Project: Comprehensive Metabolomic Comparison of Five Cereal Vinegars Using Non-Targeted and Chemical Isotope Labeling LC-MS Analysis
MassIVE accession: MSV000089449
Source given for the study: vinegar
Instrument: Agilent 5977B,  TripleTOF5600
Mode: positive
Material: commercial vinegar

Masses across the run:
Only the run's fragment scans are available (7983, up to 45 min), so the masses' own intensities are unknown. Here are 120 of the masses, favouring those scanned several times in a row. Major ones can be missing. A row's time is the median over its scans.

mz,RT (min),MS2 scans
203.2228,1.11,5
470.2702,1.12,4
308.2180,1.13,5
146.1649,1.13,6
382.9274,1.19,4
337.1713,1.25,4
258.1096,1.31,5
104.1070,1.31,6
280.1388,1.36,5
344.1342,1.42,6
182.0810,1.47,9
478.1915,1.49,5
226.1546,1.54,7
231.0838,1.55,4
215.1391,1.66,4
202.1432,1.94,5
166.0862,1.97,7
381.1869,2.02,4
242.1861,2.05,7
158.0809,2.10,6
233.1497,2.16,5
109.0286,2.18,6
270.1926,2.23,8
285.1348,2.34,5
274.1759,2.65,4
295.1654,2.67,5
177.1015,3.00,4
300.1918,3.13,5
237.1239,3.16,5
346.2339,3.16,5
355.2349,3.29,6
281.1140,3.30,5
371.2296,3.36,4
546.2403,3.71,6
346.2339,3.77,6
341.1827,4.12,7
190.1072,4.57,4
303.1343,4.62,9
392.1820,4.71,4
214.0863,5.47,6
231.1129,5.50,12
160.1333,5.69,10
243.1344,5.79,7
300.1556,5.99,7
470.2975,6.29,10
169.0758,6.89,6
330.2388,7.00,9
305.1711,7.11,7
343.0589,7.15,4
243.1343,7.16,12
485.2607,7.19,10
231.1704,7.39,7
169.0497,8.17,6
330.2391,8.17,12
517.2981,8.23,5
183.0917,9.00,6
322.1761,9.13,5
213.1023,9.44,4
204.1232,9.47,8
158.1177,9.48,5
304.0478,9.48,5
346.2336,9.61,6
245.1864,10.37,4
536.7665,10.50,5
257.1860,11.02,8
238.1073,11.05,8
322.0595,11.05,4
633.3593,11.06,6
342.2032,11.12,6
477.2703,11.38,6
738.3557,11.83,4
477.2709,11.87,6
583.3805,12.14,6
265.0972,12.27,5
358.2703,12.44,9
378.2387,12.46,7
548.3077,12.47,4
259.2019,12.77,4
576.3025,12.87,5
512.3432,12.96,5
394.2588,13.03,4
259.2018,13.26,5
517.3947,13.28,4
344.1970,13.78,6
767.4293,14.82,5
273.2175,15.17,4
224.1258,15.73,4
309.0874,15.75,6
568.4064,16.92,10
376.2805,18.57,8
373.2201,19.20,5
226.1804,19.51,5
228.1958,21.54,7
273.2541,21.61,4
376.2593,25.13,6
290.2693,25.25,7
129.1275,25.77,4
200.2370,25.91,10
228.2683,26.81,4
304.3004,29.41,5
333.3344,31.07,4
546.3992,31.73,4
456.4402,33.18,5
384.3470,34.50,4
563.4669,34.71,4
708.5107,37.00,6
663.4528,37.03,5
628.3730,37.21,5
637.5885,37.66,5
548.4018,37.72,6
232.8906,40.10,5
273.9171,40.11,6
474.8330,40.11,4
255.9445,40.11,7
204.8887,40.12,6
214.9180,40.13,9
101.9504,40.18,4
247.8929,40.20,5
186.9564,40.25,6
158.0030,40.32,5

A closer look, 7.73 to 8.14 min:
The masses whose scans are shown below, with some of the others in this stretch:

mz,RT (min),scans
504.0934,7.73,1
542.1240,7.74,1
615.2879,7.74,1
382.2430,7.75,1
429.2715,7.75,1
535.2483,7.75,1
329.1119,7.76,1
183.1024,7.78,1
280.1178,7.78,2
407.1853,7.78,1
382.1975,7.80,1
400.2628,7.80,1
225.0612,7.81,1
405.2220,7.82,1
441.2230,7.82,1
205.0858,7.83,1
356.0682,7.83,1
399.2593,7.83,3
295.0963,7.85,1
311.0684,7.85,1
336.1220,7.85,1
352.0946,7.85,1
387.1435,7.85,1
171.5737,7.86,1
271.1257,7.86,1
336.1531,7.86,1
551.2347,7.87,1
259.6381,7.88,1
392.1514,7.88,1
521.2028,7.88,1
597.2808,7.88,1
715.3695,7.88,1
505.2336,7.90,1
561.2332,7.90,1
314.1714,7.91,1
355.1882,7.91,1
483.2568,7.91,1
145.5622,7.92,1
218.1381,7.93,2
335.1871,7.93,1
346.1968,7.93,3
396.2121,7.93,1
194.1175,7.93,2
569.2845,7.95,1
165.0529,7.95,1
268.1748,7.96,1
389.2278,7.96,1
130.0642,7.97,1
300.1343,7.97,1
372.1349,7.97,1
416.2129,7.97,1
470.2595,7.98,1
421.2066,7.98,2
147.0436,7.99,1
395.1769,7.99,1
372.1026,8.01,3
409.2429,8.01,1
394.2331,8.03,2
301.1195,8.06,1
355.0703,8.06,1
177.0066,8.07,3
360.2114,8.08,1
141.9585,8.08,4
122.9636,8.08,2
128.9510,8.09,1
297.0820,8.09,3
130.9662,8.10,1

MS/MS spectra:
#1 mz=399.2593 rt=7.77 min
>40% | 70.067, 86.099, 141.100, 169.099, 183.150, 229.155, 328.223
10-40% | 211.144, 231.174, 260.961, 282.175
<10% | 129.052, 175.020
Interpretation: Tentatively CCC(C)C(NC(=O)C1CCCN1C(=O)C(NC(=O)C(C)N)C(C)C)C(=O)O or a related isomer (C19H34N4O5, [M+H]+). Likely class: Polypeptides.
Peak assignments:
- m/z 183.150 C10H19N2O+
- m/z 211.144 C11H19N2O2+ (C8H16N2O3 lost)
- m/z 229.155 C11H21N2O3+ (C8H14N2O2 lost)
- m/z 231.174 C16H23O+ (C3H12N4O4 lost)
- m/z 282.175 C18H22N2O+•
- m/z 328.223 C16H30N3O4+ (C3H5NO lost)

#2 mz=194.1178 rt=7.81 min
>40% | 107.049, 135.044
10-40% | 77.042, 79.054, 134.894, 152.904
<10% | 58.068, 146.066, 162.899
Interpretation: Precursor loses C3H9N to 135.044. Fragments with one fitting formula: 79.054 C6H7+. Candidate ion formulas, none certain: C11H16NO2+ 0.45. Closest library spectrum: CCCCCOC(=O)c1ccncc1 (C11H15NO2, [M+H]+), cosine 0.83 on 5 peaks; too weak to name it.

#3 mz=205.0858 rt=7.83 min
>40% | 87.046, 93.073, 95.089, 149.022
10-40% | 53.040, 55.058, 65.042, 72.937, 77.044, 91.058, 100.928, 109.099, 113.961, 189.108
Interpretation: Best ion formula, uncertain: C12H13O3+. Some main peaks are unassigned, so the spectrum may be mixed.

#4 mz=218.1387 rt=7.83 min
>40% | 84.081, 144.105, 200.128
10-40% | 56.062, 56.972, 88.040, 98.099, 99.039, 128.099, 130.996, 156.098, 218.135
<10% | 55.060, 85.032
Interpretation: Ion formula C10H20NO4+; adduct and structure open. This scan alone may not settle the call. Some main peaks are unassigned, so the spectrum may be mixed.

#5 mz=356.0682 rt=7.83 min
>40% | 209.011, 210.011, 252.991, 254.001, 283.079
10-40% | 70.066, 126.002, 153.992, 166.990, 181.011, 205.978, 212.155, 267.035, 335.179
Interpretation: Precursor loses C6H10O4 to 210.011. Fragments with one fitting formula: 70.066 C4H8N+. Often a marker: 70.066 (proline immonium); isomers are possible.

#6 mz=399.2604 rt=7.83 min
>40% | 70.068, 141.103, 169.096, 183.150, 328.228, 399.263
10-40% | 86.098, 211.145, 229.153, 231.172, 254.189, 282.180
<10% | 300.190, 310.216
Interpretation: Ion formula C19H35N4O5+; adduct and structure open. Likely class: Polypeptides.
Peak assignments:
- m/z 86.098 C5H12N+
- m/z 141.103 C7H13N2O+
- m/z 183.150 C10H19N2O+
- m/z 211.145 C11H19N2O2+ (C8H16N2O3 lost)
- m/z 231.172 C11H23N2O3+ (C8H12N2O2 lost)
- m/z 282.180 C14H24N3O3+ (C5H11NO2 lost)
- m/z 328.228 C19H28N4O+•
- m/z 399.263 C19H35N4O5+ (precursor)

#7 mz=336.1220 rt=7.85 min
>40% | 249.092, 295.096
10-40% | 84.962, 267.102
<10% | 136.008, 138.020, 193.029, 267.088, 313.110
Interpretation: Candidate ion formulas, none certain: C20H18NO4+ 0.68; C12H22N3O6S+ 0.11. Under C20H18NO4+: peaks explained: 295.096 C18H15O4+, 267.102 C17H15O3+, 249.092 C17H13O2+.

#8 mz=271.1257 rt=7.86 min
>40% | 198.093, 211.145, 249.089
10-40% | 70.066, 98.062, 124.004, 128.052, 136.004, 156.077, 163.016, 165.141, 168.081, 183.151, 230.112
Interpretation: Fragments with one fitting formula: 70.066 C4H8N+. Often a marker: 70.066 (proline immonium); isomers are possible.

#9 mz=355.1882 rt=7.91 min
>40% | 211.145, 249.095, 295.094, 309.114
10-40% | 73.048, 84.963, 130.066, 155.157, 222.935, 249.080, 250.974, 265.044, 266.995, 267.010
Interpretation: Best ion formula, uncertain: C17H27N2O6+. This scan alone may not settle the call. Some main peaks are unassigned, so the spectrum may be mixed.

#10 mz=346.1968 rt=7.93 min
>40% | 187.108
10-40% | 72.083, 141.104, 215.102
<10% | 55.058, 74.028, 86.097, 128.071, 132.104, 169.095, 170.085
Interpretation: C15H28N3O6+; most likely C15H27N3O6 as [M+H]+. No structure assigned.
Peak assignments:
- m/z 86.097 C5H12N+
- m/z 128.071 C6H10NO2+
- m/z 141.104 C7H13N2O+
- m/z 187.108 C8H15N2O3+ (C7H13NO3 lost)
- m/z 215.102 C9H15N2O4+ (C6H13NO2 lost)

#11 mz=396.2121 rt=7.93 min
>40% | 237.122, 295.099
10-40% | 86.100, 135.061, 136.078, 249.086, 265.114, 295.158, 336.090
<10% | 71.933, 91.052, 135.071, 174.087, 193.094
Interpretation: C19H30N3O6+; most likely C19H29N3O6 as [M+H]+. No structure assigned.

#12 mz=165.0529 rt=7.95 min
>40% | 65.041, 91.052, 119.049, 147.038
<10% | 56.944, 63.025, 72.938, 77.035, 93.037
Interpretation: Precursor loses CH2O2 to 119.049, C2H2O3 to 91.052.

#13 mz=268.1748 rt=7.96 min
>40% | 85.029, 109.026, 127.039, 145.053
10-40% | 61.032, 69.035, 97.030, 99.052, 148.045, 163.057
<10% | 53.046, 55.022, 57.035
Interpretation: Precursor ion composition C11H26NO6+; no structure assigned.
Peak assignments:
- m/z 85.029 C4H5O2+
- m/z 97.030 C5H5O2+
- m/z 127.039 C6H7O3+

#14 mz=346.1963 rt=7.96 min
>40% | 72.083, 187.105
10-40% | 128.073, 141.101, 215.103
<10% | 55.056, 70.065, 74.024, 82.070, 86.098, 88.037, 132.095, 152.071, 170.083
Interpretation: Best ion formula, uncertain: C15H28N3O6+. The call may need more than this one scan. Some main peaks are unassigned, so the spectrum may be mixed.

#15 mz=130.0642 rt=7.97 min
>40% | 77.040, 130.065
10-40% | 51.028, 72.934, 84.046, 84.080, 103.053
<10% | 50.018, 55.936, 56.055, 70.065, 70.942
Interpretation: Ion formula C9H8N+; adduct and structure open.

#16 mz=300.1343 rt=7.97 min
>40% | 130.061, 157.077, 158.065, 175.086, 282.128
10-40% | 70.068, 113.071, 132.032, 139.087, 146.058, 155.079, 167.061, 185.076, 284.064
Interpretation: Candidate ion formulas, none certain: C16H18N3O3+ 0.89. The first would be C16H17N3O3 as [M+H]+. Under C16H18N3O3+: assigned ions: 175.086 C10H11N2O+, 167.061 C11H7N2+, 157.077 C10H9N2+, 139.087 C7H11N2O+, 130.061 C4H8N3O2+, 113.071 C5H9N2O+.

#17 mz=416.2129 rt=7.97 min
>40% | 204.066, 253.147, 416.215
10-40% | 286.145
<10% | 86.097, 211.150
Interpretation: C20H31N3NaO5+; most likely C20H31N3O5 as [M+Na]+. No structure assigned. Another ion of the same compound would help confirm this.
Peak assignments:
- m/z 86.097 C5H12N+
- m/z 204.066 C11H10NO3+
- m/z 211.150 C16H19+
- m/z 253.147 C17H19NO+•
- m/z 286.145 C17H20NO3+
- m/z 416.215 C20H31N3NaO5+ (precursor)

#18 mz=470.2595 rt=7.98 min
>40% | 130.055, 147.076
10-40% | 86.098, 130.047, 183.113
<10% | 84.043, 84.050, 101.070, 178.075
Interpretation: Ion formula C21H36N5O7+; adduct and structure open. Likely class: Polypeptides.
Peak assignments:
- m/z 147.076 C5H11N2O3+
- m/z 183.113 C9H15N2O2+

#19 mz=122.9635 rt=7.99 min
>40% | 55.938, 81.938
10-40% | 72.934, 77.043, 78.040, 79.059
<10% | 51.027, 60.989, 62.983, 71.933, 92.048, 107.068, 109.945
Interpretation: Reads as inorganic or metal-containing ion.

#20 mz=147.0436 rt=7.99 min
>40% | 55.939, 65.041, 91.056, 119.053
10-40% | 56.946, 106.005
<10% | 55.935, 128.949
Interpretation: Ion formula C9H7O2+; adduct and structure open. This scan alone may not settle the call. Some main peaks are unassigned, so the spectrum may be mixed.

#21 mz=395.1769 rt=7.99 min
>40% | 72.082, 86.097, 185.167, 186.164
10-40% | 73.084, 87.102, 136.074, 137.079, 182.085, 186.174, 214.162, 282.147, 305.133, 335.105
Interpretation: Fragments with one fitting formula: 86.097 C5H12N+. Often a marker: 86.097 (leucine or isoleucine immonium); isomers are possible.

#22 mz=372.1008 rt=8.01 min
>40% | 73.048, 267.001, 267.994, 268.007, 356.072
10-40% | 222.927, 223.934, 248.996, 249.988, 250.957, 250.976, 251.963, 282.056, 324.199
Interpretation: Candidate ion formulas, none certain: C18H18N3O4S+ 0.30.

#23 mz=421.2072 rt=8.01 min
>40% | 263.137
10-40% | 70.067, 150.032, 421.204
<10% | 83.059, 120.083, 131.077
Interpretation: Best ion formula, uncertain: C20H29N4O6+.
Peak assignments:
- m/z 150.032 C8H6O3+•

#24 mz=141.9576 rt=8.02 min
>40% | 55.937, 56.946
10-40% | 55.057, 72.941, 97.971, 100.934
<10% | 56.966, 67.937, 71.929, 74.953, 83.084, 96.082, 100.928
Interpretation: Reads as inorganic or metal-containing ion.

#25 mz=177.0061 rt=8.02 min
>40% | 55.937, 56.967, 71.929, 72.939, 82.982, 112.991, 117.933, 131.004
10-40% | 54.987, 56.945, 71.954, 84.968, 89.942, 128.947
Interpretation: Reads as inorganic or metal-containing ion.

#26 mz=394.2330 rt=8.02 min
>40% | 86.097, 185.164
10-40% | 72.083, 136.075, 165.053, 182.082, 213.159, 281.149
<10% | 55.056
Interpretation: Tentatively Leu-Val-Tyr, CC(C)CC(N)C(=O)NC(C(=O)NC(Cc1ccc(O)cc1)C(=O)O)C(C)C or a related isomer (C20H31N3O5, [M+H]+). Likely class: Polypeptides.
Structure candidates for C20H31N3O5 [M+H]+, most likely first:
- Leu-Val-Tyr, CC(C)CC(N)C(=O)NC(C(=O)NC(Cc1ccc(O)cc1)C(=O)O)C(C)C 23%
- Ile-Val-Tyr, CCC(C)C(N)C(=O)NC(C(=O)NC(Cc1ccc(O)cc1)C(=O)O)C(C)C 12%
- none of these 65%
Peak assignments:
- m/z 86.097 C5H12N+
- m/z 136.075 C8H10NO+
- m/z 165.053 C7H7N3O2+•
- m/z 182.082 C9H12NO3+
- m/z 185.164 C10H21N2O+
- m/z 213.159 C11H21N2O2+ (C9H11NO3 lost)
- m/z 281.149 C14H21N2O4+ (C6H11NO lost)

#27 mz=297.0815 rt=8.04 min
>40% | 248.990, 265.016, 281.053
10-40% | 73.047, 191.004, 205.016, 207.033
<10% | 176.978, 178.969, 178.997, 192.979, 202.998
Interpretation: Reads as siloxane background ion.

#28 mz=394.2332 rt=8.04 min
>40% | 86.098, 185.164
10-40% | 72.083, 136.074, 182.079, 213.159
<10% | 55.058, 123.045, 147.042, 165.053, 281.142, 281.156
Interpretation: Best ion formula, uncertain: C20H32N3O5+. Another ion of the same compound would help confirm this.

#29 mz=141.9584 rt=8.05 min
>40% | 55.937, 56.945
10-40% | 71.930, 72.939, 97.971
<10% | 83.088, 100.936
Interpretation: Reads as inorganic or metal-containing ion.

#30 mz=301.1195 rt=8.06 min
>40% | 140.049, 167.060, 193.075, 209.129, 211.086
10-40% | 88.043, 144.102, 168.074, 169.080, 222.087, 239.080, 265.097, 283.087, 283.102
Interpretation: Best ion formula, uncertain: C16H17N2O4+.
Structure candidates for C16H16N2O4 [M+H]+, most likely first:
- 3,4,5-trihydroxy-1-(9H-pyrido[3,4-b]indol-1-yl)pentan-1-one, O=C(CC(O)C(O)CO)c1nccc2c1[nH]c1ccccc12 45%
- none of these 55%
Peak assignments:
- m/z 140.049 C10H6N+ (C6H11NO4 lost)
- m/z 167.060 C11H7N2+ (C5H10O4 lost)
- m/z 193.075 C13H9N2+ (C3H8O4 lost)
- m/z 211.086 C13H11N2O+ (C3H6O3 lost)
- m/z 239.080 C14H11N2O2+ (C2H6O2 lost)
- m/z 265.097 C16H13N2O2+ (2 H2O lost)
- m/z 283.087 C16H13NO4+•

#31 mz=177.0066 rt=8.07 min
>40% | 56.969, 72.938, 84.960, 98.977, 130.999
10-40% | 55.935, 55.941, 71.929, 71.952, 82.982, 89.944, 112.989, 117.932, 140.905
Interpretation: Reads as inorganic or metal-containing ion.

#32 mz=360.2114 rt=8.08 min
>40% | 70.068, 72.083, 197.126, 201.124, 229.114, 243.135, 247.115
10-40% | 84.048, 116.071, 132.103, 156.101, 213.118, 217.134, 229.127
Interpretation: Best ion formula, uncertain: C16H30N3O6+. This scan alone may not settle the call.

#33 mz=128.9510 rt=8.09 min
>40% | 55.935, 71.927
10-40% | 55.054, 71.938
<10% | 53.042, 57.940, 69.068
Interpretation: Reads as inorganic or metal-containing ion.

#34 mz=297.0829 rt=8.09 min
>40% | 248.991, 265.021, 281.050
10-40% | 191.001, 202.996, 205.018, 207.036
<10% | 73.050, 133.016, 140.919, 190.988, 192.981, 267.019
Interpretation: Reads as siloxane background ion.

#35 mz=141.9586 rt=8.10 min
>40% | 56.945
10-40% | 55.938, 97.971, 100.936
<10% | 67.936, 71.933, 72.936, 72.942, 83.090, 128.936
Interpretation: Reads as inorganic or metal-containing ion.

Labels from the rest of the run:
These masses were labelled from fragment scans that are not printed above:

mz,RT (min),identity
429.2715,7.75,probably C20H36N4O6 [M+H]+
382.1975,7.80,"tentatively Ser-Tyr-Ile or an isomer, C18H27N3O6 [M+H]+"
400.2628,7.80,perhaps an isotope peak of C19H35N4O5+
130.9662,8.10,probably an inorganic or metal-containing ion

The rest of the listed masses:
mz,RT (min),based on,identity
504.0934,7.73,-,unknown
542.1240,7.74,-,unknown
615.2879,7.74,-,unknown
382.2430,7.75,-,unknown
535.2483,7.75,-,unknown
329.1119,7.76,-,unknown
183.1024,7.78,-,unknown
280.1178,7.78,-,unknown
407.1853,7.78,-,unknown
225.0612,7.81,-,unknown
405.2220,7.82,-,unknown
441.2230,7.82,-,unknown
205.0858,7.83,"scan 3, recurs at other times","tentatively C12H13O3+ (the spectrum may be mixed) (perhaps background, or a peak's tail)"
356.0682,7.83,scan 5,unknown
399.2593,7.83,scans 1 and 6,"tentatively CCC(C)C(NC(=O)C1CCCN1C(=O)C(NC(=O)C(C)N)C(C)C)C(=O)O or an isomer, C19H34N4O5 [M+H]+"
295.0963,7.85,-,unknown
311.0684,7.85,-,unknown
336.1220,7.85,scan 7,unknown
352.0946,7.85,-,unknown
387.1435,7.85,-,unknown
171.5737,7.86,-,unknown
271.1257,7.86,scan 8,unknown
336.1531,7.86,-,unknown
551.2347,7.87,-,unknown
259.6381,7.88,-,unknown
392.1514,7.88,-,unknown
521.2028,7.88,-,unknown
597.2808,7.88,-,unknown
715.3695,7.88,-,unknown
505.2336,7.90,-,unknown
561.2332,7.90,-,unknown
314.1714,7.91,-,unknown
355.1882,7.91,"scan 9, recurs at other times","tentatively C17H27N2O6+ (the spectrum may be mixed) (perhaps background, or a peak's tail)"
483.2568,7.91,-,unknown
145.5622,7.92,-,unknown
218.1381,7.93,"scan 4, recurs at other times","probably C10H20NO4+ (the spectrum may be mixed) (perhaps background, or a peak's tail)"
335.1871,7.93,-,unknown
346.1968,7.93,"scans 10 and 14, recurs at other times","probably C15H27N3O6 [M+H]+ (perhaps background, or a peak's tail)"
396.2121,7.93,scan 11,probably C19H29N3O6 [M+H]+
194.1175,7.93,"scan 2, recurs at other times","unknown (perhaps background, or a peak's tail)"
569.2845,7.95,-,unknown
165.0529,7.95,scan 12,unknown
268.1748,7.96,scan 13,C11H26NO6+
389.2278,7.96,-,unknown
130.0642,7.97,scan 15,probably C9H8N+
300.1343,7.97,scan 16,unknown
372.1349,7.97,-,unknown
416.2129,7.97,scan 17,probably C20H31N3O5 [M+Na]+
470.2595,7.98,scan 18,C21H36N5O7+
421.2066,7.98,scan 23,tentatively C20H29N4O6+
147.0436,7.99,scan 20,probably C9H7O2+ (the spectrum may be mixed)
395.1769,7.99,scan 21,unknown
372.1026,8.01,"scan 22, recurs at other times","unknown (perhaps background, or a peak's tail)"
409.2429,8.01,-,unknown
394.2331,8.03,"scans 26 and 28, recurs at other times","tentatively Leu-Val-Tyr or an isomer, C20H31N3O5 [M+H]+ (perhaps background, or a peak's tail)"
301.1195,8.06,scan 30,tentatively C16H17N2O4+
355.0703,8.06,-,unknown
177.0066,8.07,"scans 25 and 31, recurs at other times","probably an inorganic or metal-containing ion (perhaps background, or a peak's tail)"
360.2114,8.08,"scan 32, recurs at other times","tentatively C16H30N3O6+ (perhaps background, or a peak's tail)"
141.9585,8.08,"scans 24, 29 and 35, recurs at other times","probably an inorganic or metal-containing ion (perhaps background, or a peak's tail)"
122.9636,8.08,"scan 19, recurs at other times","probably an inorganic or metal-containing ion (perhaps background, or a peak's tail)"
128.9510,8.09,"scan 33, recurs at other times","probably an inorganic or metal-containing ion (perhaps background, or a peak's tail)"
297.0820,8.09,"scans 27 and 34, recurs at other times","probably a siloxane background ion (perhaps background, or a peak's tail)"